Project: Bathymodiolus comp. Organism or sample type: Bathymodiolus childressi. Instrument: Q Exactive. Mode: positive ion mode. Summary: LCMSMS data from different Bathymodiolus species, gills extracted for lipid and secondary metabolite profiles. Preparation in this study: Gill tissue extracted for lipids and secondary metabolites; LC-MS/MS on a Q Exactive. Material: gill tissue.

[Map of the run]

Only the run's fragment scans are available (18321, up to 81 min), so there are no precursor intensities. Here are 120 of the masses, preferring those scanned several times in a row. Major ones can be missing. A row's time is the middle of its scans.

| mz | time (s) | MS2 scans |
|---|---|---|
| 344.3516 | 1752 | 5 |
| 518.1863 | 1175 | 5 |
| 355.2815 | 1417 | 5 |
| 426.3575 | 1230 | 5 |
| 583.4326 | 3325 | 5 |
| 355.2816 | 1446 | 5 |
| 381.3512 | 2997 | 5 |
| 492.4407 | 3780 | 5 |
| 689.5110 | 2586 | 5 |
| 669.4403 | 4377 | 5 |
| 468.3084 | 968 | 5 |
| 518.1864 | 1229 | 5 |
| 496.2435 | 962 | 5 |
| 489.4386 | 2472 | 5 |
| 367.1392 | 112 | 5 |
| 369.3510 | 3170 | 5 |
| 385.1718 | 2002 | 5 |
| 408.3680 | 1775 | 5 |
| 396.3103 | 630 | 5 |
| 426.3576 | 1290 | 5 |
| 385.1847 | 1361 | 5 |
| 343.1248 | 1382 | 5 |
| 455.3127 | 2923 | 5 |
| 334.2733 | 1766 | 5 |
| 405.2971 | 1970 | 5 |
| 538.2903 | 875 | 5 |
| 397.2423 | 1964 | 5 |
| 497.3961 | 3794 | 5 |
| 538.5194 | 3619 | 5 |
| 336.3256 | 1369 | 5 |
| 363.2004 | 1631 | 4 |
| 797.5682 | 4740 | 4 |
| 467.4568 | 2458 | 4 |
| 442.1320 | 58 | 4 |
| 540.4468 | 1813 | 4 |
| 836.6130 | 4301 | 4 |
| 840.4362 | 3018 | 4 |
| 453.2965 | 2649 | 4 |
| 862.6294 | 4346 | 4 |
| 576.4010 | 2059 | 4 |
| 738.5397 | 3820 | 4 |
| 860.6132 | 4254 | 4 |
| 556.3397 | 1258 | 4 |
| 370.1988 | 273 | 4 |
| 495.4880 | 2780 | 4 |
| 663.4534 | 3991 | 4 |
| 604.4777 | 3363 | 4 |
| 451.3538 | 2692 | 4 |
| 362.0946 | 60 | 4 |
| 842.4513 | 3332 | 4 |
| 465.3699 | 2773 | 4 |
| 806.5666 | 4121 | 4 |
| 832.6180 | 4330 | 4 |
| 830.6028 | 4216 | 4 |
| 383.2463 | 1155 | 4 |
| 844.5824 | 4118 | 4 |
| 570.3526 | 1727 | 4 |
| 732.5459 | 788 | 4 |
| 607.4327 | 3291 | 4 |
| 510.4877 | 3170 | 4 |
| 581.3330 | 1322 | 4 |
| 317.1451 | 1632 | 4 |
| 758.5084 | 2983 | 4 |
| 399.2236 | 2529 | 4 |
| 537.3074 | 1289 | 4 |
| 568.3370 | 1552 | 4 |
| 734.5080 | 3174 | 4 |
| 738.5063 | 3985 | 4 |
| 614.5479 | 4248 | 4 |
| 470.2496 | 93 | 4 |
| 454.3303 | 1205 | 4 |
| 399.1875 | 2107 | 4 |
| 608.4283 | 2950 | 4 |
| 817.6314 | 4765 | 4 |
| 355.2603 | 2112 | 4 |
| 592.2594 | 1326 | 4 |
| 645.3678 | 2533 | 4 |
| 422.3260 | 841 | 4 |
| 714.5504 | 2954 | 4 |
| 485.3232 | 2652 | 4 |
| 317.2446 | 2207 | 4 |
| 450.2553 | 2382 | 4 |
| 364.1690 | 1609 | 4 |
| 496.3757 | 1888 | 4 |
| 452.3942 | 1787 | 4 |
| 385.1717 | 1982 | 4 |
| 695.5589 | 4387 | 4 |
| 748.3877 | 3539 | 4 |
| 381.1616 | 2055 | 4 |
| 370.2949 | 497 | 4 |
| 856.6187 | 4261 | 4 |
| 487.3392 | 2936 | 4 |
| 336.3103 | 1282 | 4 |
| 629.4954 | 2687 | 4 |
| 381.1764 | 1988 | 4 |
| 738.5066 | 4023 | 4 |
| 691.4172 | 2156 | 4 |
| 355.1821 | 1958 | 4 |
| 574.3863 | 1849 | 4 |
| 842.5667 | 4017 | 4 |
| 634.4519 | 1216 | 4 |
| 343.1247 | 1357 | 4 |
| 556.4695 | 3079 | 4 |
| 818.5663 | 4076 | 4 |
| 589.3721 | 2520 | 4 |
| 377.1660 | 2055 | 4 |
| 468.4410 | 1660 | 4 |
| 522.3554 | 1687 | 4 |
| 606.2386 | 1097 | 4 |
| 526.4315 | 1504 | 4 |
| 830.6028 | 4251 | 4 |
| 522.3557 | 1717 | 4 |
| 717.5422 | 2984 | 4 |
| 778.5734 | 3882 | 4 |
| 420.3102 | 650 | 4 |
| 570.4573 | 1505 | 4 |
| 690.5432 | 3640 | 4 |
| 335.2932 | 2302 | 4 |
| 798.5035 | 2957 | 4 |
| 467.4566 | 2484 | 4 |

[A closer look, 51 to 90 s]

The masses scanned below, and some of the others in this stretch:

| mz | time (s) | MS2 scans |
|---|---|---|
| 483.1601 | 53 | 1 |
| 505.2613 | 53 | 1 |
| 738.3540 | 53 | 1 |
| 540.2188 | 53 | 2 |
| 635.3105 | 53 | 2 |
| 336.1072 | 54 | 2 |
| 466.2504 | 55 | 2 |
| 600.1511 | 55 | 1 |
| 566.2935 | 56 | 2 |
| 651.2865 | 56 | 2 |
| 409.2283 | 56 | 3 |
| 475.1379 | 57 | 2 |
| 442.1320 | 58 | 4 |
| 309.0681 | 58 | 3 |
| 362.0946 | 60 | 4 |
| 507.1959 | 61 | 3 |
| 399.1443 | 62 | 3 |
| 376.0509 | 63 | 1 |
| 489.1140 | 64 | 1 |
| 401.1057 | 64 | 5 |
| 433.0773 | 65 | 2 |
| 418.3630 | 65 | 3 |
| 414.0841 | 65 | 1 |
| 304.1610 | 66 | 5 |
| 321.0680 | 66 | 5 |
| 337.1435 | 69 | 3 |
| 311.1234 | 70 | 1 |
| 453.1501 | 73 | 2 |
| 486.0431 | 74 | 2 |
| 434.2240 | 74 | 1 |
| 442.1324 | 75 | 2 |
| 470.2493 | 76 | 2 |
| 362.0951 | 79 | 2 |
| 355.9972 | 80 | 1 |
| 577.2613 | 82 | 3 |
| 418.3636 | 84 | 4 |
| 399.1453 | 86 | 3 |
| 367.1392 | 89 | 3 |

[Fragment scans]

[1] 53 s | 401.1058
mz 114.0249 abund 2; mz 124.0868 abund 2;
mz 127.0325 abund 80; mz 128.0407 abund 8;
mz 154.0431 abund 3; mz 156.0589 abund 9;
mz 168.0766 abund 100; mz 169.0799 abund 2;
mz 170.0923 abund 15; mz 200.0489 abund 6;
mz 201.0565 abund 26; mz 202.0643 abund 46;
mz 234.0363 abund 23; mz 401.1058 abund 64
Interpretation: C14H21N6O4S2+; most likely C14H20N6O4S2 as [M+H]+. No structure assigned. Likely class: Carboxylic acids and derivatives.
Chance of each structure for C14H20N6O4S2 [M+H]+: ovothiol A disulfide, Cn1cnc(SSc2ncn(C)c2CC(N)C(=O)O)c1CC(N)C(=O)O: 0.44 | Cn1cnc(CC(N)C(=O)O)c1SSc1c(CC(N)C(=O)O)ncn1C: 0.14 | none of these: 0.42
Peaks: 401.1058 C14H21N6O4S2+ precursor | 234.0363 C7H12N3O2S2+ (C7H9N3O2 lost) | 202.0643 C7H12N3O2S+ (C7H9N3O2S lost) | 200.0489 C7H10N3O2S+ | 170.0923 C7H12N3O2+ | 168.0766 C7H10N3O2+ | 156.0589 C6H10N3S+ | 127.0325 C5H7N2S+

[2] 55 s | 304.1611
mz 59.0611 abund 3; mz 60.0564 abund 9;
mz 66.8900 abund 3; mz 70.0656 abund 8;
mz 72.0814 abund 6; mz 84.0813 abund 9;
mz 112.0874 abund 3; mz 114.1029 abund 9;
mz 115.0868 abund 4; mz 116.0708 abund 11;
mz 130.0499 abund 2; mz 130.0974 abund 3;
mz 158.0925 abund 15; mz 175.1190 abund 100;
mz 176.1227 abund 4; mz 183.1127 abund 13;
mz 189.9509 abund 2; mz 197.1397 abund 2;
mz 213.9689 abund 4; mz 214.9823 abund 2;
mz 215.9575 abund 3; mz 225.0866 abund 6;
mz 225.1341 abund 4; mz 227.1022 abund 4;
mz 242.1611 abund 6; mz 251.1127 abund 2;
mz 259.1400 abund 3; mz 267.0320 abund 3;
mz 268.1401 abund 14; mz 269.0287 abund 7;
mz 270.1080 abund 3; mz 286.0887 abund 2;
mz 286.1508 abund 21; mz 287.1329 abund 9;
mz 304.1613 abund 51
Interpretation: C11H22N5O5+; most likely C11H21N5O5 as [M+H]+. No structure assigned. Likely class: Carboxylic acids and derivatives.
Chance of each structure for C11H21N5O5 [M+H]+: gamma-Glutamylarginine, N=C(N)NCCCC(NC(=O)CCC(N)C(=O)O)C(=O)O: 0.45 | none of these: 0.55
Peaks: 304.1613 C11H22N5O5+ precursor | 286.1508 C11H20N5O4+ (H2O lost) | 242.1611 C10H20N5O2+ (CH2O3 lost) | 183.1127 C9H15N2O2+ (C2H7N3O3 lost) | 175.1190 C6H15N4O2+ (C5H7NO3 lost) | 158.0925 C6H12N3O2+ (C5H10N2O3 lost) | 116.0708 C5H10NO2+ (C6H12N4O3 lost) | 114.1029 C5H12N3+ (C6H10N2O5 lost) | 84.0813 C5H10N+ | 72.0814 C4H10N+ | 70.0656 C4H8N+

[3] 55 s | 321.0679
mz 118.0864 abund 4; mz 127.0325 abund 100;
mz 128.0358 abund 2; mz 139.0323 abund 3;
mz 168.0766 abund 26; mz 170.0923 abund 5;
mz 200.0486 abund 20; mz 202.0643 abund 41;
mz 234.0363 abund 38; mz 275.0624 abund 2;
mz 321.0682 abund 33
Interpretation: C10H17N4O4S2+; most likely C10H16N4O4S2 as [M+H]+. No structure assigned. Likely class: Carboxylic acids and derivatives.
Chance of each structure for C10H16N4O4S2 [M+H]+: Cn1cnc(SSCC(N)C(=O)O)c1CC(N)C(=O)O (in silico): 0.21 | none of these: 0.79
Peaks: 321.0682 C10H17N4O4S2+ precursor | 234.0363 C7H12N3O2S2+ (C3H5NO2 lost) | 202.0643 C7H12N3O2S+ (C3H5NO2S lost) | 200.0486 C7H10N3O2S+ (C3H7NO2S lost) | 170.0923 C7H12N3O2+ (C3H5NO2S2 lost) | 168.0766 C7H10N3O2+ (C3H7NO2S2 lost) | 127.0325 C5H7N2S+ (C5H10N2O4S lost)

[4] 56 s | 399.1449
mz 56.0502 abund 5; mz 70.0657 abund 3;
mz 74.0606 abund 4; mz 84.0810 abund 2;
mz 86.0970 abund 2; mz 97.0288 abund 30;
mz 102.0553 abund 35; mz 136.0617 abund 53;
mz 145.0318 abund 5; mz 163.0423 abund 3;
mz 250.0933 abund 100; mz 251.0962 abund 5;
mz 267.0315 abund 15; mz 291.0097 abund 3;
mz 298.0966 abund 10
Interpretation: Putatively S-adenosyl-L-methionine (C15H22N6O5S, [M+H]+): c1(N)ncnc2c1ncn2C1OC(C[S+](C)CCC(N)C(=O)[O-])C(O)C1O. Class: Nucleosides, nucleotides, and analogues > 5-deoxyribonucleosides.
Peaks: 298.0966 C11H16N5O3S+ (C4H7NO2 lost) | 250.0933 C10H12N5O3+ from *CC1OC(n2cnc3c(N)ncnc32)C(O)C1O | 163.0423 C6H11O3S+ | 145.0318 C6H9O2S+ | 102.0553 C4H8NO2+ | 97.0288 C5H5O2+ | 74.0606 C3H8NO+ | 56.0502 C3H6N+

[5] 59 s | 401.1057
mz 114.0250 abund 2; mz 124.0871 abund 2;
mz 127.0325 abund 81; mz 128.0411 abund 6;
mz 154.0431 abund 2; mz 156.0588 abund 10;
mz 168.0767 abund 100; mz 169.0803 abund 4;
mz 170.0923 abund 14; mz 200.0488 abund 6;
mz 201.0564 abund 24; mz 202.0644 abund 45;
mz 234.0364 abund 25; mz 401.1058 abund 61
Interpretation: C14H21N6O4S2+; most likely C14H20N6O4S2 as [M+H]+. No structure assigned. Likely class: Carboxylic acids and derivatives.
Chance of each structure for C14H20N6O4S2 [M+H]+: ovothiol A disulfide, Cn1cnc(SSc2ncn(C)c2CC(N)C(=O)O)c1CC(N)C(=O)O: 0.44 | Cn1cnc(CC(N)C(=O)O)c1SSc1c(CC(N)C(=O)O)ncn1C: 0.14 | none of these: 0.42
Peaks: 401.1058 C14H21N6O4S2+ precursor | 234.0364 C7H12N3O2S2+ (C7H9N3O2 lost) | 202.0644 C7H12N3O2S+ (C7H9N3O2S lost) | 200.0488 C7H10N3O2S+ | 170.0923 C7H12N3O2+ | 168.0767 C7H10N3O2+ | 156.0588 C6H10N3S+ | 127.0325 C5H7N2S+

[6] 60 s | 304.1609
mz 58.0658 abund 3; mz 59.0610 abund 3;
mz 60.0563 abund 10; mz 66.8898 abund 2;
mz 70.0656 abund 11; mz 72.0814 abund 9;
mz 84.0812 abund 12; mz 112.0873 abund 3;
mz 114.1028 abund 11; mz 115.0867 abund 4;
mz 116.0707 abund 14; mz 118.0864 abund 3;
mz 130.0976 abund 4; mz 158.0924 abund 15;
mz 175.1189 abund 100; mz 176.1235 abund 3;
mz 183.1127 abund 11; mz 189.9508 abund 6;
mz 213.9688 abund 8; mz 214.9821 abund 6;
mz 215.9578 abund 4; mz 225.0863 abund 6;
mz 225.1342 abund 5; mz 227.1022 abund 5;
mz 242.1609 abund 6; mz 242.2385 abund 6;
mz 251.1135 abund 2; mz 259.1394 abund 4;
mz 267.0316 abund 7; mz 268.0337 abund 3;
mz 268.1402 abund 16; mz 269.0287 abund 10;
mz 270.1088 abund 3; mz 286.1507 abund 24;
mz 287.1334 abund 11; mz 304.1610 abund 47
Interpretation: C11H22N5O5+; most likely C11H21N5O5 as [M+H]+. No structure assigned. Likely class: Carboxylic acids and derivatives.
Chance of each structure for C11H21N5O5 [M+H]+: gamma-Glutamylarginine, N=C(N)NCCCC(NC(=O)CCC(N)C(=O)O)C(=O)O: 0.45 | none of these: 0.55
Peaks: 304.1610 C11H22N5O5+ precursor | 268.1402 C11H18N5O3+ (2 H2O lost) | 242.1609 C10H20N5O2+ (CH2O3 lost) | 183.1127 C9H15N2O2+ (C2H7N3O3 lost) | 175.1189 C6H15N4O2+ (C5H7NO3 lost) | 158.0924 C6H12N3O2+ (C5H10N2O3 lost) | 116.0707 C5H10NO2+ (C6H12N4O3 lost) | 114.1028 C5H12N3+ (C6H10N2O5 lost) | 84.0812 C5H10N+ | 72.0814 C4H10N+ | 70.0656 C4H8N+

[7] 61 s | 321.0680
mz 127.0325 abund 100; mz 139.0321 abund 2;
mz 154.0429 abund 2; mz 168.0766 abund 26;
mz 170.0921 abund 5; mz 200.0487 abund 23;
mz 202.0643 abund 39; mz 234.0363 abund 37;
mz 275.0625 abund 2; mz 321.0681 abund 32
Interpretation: C10H17N4O4S2+; most likely C10H16N4O4S2 as [M+H]+. No structure assigned. Likely class: Carboxylic acids and derivatives.
Chance of each structure for C10H16N4O4S2 [M+H]+: Cn1cnc(SSCC(N)C(=O)O)c1CC(N)C(=O)O (in silico): 0.21 | none of these: 0.79
Peaks: 321.0681 C10H17N4O4S2+ precursor | 234.0363 C7H12N3O2S2+ (C3H5NO2 lost) | 202.0643 C7H12N3O2S+ (C3H5NO2S lost) | 200.0487 C7H10N3O2S+ (C3H7NO2S lost) | 170.0921 C7H12N3O2+ (C3H5NO2S2 lost) | 168.0766 C7H10N3O2+ (C3H7NO2S2 lost) | 127.0325 C5H7N2S+ (C5H10N2O4S lost)

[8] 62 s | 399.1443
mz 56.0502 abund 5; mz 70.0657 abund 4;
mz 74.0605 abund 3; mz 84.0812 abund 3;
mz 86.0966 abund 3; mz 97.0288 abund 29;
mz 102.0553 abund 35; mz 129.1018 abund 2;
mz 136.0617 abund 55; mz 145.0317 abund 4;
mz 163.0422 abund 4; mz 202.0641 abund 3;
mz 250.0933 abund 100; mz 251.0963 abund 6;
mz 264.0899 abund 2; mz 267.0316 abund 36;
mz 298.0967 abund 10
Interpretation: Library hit: S-adenosyl-L-methionine; C15H22N6O5S; [M+H]+; C[S+](CCC(N)C(=O)[O-])CC1OC(n2cnc3c(N)ncnc32)C(O)C1O. Class: Nucleosides, nucleotides, and analogues > 5-deoxyribonucleosides.
Peaks: 298.0967 C11H16N5O3S+ (C4H7NO2 lost) | 264.0899 C10H18NO5S+ from *C1OC(C[S+](C)CCC(N)C(=O)[O-])C(O)C1O | 250.0933 C10H12N5O3+ from *CC1OC(n2cnc3c(N)ncnc32)C(O)C1O | 145.0317 C6H9O2S+ | 102.0553 C4H8NO2+ | 97.0288 C5H5O2+ | 74.0605 C3H8NO+ | 56.0502 C3H6N+

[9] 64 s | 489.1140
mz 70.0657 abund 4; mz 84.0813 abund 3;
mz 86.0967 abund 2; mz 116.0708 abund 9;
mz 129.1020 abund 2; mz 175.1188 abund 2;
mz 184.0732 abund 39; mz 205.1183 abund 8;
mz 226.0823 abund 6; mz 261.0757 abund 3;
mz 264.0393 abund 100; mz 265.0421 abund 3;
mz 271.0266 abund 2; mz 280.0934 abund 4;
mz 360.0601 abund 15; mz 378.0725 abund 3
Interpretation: Putatively Citicoline (C14H26N4O11P2, [M+H]+): O(CC[N+](C)(C)C)P(=O)([O-])OP(=O)(O)OCC1OC(n2ccc(N)nc2=O)C(O)C1O. Class: Pyrimidine nucleotides.
Peaks: 378.0725 C10H22NO10P2+ (C4H5N3O lost) | 360.0601 C12H15N3O8P+ | 280.0934 C12H14N3O5+ | 264.0393 C7H11N3O6P+ | 226.0823 C9H12N3O4+ from *CC1OC(n2ccc(N)nc2=O)C(O)C1O | 86.0967 C5H12N+

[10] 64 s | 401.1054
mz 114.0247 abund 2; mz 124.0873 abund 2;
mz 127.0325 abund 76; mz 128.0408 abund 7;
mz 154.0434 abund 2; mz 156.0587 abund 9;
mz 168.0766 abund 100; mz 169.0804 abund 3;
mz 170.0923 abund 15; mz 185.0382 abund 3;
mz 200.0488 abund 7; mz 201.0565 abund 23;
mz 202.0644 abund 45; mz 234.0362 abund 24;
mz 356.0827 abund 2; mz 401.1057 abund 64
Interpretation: C14H21N6O4S2+; most likely C14H20N6O4S2 as [M+H]+. No structure assigned. Likely class: Carboxylic acids and derivatives.
Chance of each structure for C14H20N6O4S2 [M+H]+: ovothiol A disulfide, Cn1cnc(SSc2ncn(C)c2CC(N)C(=O)O)c1CC(N)C(=O)O: 0.44 | Cn1cnc(CC(N)C(=O)O)c1SSc1c(CC(N)C(=O)O)ncn1C: 0.14 | none of these: 0.42
Peaks: 401.1057 C14H21N6O4S2+ precursor | 202.0644 C7H12N3O2S+ (C7H9N3O2S lost) | 200.0488 C7H10N3O2S+ | 170.0923 C7H12N3O2+ | 168.0766 C7H10N3O2+ | 156.0587 C6H10N3S+ | 127.0325 C5H7N2S+

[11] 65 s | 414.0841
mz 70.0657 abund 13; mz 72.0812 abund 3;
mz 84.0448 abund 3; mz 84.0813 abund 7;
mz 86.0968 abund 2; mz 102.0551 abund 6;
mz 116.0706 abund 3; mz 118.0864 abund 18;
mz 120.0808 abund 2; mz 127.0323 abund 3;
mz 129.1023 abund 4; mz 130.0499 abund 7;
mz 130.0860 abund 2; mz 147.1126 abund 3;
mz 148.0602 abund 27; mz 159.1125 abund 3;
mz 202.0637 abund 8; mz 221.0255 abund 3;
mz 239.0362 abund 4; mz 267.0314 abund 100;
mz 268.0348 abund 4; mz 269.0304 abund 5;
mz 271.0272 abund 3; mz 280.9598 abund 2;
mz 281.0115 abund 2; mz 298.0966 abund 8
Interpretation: Low-mass fragments fit 130.0499 C5H8NO3+, 118.0864 C5H12NO2+, 102.0551 C4H8NO2+, 84.0813 C5H10N+, 70.0657 C4H8N+.

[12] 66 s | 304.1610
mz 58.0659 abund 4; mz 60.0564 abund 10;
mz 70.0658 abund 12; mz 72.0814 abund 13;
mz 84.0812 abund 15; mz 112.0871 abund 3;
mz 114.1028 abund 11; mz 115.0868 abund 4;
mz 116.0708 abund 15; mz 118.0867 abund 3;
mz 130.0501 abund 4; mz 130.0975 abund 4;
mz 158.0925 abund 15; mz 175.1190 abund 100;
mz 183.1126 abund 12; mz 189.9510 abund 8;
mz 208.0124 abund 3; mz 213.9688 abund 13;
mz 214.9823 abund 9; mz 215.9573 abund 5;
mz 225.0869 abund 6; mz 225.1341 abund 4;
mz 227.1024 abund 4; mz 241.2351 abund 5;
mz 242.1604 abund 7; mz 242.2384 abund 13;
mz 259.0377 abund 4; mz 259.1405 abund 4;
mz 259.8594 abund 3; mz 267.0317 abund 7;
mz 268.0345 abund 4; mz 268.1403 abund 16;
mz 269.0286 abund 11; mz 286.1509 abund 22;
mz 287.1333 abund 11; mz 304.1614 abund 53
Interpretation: C11H22N5O5+; most likely C11H21N5O5 as [M+H]+. No structure assigned. Likely class: Carboxylic acids and derivatives.
Chance of each structure for C11H21N5O5 [M+H]+: gamma-Glutamylarginine, N=C(N)NCCCC(NC(=O)CCC(N)C(=O)O)C(=O)O: 0.45 | none of these: 0.55
Peaks: 304.1614 C11H22N5O5+ precursor | 286.1509 C11H20N5O4+ (H2O lost) | 268.1403 C11H18N5O3+ (2 H2O lost) | 227.1024 C10H15N2O4+ (CH7N3O lost) | 225.0869 C10H13N2O4+ | 183.1126 C9H15N2O2+ (C2H7N3O3 lost) | 175.1190 C6H15N4O2+ (C5H7NO3 lost) | 158.0925 C6H12N3O2+ (C5H10N2O3 lost) | 116.0708 C5H10NO2+ (C6H12N4O3 lost) | 114.1028 C5H12N3+ (C6H10N2O5 lost) | 84.0812 C5H10N+ | 72.0814 C4H10N+ | 70.0658 C4H8N+

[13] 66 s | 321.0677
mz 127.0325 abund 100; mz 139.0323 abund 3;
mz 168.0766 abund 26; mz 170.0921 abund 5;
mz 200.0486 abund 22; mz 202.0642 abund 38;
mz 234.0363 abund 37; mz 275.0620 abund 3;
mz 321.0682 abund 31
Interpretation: C10H17N4O4S2+; most likely C10H16N4O4S2 as [M+H]+. No structure assigned. Likely class: Carboxylic acids and derivatives.
Chance of each structure for C10H16N4O4S2 [M+H]+: Cn1cnc(SSCC(N)C(=O)O)c1CC(N)C(=O)O (in silico): 0.21 | none of these: 0.79
Peaks: 321.0682 C10H17N4O4S2+ precursor | 234.0363 C7H12N3O2S2+ (C3H5NO2 lost) | 202.0642 C7H12N3O2S+ (C3H5NO2S lost) | 200.0486 C7H10N3O2S+ (C3H7NO2S lost) | 170.0921 C7H12N3O2+ (C3H5NO2S2 lost) | 168.0766 C7H10N3O2+ (C3H7NO2S2 lost) | 127.0325 C5H7N2S+ (C5H10N2O4S lost)

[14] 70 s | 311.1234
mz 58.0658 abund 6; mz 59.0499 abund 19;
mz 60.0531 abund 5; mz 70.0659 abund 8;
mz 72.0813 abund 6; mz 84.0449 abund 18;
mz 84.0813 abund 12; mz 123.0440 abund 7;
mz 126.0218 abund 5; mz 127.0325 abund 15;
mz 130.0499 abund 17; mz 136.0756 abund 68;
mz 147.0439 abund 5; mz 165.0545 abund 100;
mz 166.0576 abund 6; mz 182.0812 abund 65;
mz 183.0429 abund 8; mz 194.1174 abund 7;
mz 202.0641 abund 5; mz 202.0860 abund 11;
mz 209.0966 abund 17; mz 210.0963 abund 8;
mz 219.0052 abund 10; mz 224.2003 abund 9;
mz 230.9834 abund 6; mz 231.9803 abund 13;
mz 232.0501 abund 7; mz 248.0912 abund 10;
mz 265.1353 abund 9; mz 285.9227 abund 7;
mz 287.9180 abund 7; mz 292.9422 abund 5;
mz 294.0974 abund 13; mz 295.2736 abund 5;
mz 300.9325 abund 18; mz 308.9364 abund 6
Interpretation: [M+H]+ of C14H18N2O6; probably Glutamyltyrosine, NC(CCC(=O)NC(Cc1ccc(O)cc1)C(=O)O)C(=O)O or a near isomer. Likely class: Carboxylic acids and derivatives.
Chance of each structure for C14H18N2O6 [M+H]+: Glutamyltyrosine, NC(CCC(=O)NC(Cc1ccc(O)cc1)C(=O)O)C(=O)O: 0.33 | NC(=O)CCC(NC(Cc1ccc(O)cc1)C(=O)O)C(=O)O: 0.10 | none of these: 0.57
Peaks: 294.0974 C14H16NO6+ (NH3 lost) | 202.0860 C12H12NO2+ (C2H7NO4 lost) | 194.1174 C11H16NO2+ (C3H3NO4 lost) | 182.0812 C9H12NO3+ (C5H7NO3 lost) | 165.0545 C9H9O3+ (C5H10N2O3 lost) | 147.0439 C9H7O2+ (C5H12N2O4 lost) | 136.0756 C8H10NO+ (C6H9NO5 lost) | 130.0499 C5H8NO3+ (C9H11NO3 lost) | 123.0440 C7H7O2+ (C7H12N2O4 lost) | 84.0813 C5H10N+ | 84.0449 C4H6NO+ | 72.0813 C4H10N+ | 70.0659 C4H8N+ | 59.0499 C3H7O+ | 58.0658 C3H8N+

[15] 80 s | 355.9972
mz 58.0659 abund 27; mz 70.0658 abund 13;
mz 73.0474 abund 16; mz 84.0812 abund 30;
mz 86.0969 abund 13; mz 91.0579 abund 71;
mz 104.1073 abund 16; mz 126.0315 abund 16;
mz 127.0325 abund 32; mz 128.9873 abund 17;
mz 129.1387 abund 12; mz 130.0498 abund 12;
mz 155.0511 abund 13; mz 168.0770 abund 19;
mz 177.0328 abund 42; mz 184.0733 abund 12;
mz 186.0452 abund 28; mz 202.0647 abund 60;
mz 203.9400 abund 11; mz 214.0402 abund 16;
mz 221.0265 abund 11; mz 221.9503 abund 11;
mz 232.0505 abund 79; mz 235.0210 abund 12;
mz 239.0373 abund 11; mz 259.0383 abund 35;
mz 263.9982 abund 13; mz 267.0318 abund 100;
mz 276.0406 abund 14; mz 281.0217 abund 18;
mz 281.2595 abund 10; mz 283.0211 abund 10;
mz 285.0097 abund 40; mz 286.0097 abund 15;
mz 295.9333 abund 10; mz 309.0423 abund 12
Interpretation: Neutral losses: SO3 to 276.0406. Low-mass fragments fit 130.0498 C5H8NO3+, 129.1387 C7H17N2+, 104.1073 C5H14NO+, 86.0969 C5H12N+, 84.0812 C5H10N+, 70.0658 C4H8N+.

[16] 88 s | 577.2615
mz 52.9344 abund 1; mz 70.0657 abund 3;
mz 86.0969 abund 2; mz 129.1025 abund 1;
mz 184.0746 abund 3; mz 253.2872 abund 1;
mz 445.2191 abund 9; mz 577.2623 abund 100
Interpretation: Low-mass fragments fit 129.1025 C6H13N2O+, 86.0969 C5H12N+, 70.0657 C4H8N+. Ranked ion formulas (unconfirmed): C26H37N6O9+, score 0.10.

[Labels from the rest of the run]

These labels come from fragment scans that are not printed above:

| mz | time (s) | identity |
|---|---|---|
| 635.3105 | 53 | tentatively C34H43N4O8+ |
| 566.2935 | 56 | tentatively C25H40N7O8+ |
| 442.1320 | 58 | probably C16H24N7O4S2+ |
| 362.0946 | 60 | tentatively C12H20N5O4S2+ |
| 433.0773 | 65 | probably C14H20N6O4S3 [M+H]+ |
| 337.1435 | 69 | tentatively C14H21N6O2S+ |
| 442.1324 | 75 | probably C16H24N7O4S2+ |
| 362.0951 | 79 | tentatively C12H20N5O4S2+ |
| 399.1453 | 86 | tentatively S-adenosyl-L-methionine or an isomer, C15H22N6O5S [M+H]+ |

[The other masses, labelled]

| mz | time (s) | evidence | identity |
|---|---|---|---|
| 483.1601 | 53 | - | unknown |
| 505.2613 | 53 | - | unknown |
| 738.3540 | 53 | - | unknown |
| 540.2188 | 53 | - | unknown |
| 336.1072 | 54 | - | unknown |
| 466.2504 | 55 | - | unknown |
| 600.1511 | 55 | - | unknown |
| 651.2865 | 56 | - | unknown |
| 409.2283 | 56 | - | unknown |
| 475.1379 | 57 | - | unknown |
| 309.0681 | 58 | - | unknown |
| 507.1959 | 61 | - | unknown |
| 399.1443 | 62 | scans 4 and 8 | putatively S-adenosyl-L-methionine, C15H22N6O5S [M+H]+ |
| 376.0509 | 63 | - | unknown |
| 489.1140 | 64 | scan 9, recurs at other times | putatively Citicoline, C14H26N4O11P2 [M+H]+ (perhaps background, or a peak's tail) |
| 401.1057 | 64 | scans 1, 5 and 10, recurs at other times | probably C14H20N6O4S2 [M+H]+ (perhaps background, or a peak's tail) |
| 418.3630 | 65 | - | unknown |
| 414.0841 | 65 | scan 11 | unknown |
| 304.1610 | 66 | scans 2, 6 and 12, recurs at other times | probably C11H21N5O5 [M+H]+ (perhaps background, or a peak's tail) |
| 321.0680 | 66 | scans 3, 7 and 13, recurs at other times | probably C10H16N4O4S2 [M+H]+ (perhaps background, or a peak's tail) |
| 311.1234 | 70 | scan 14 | likely Glutamyltyrosine or an isomer, C14H18N2O6 [M+H]+ |
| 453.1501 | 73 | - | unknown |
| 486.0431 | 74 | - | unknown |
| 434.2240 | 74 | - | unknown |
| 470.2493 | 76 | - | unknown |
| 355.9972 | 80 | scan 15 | unknown |
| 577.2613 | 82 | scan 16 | unknown |
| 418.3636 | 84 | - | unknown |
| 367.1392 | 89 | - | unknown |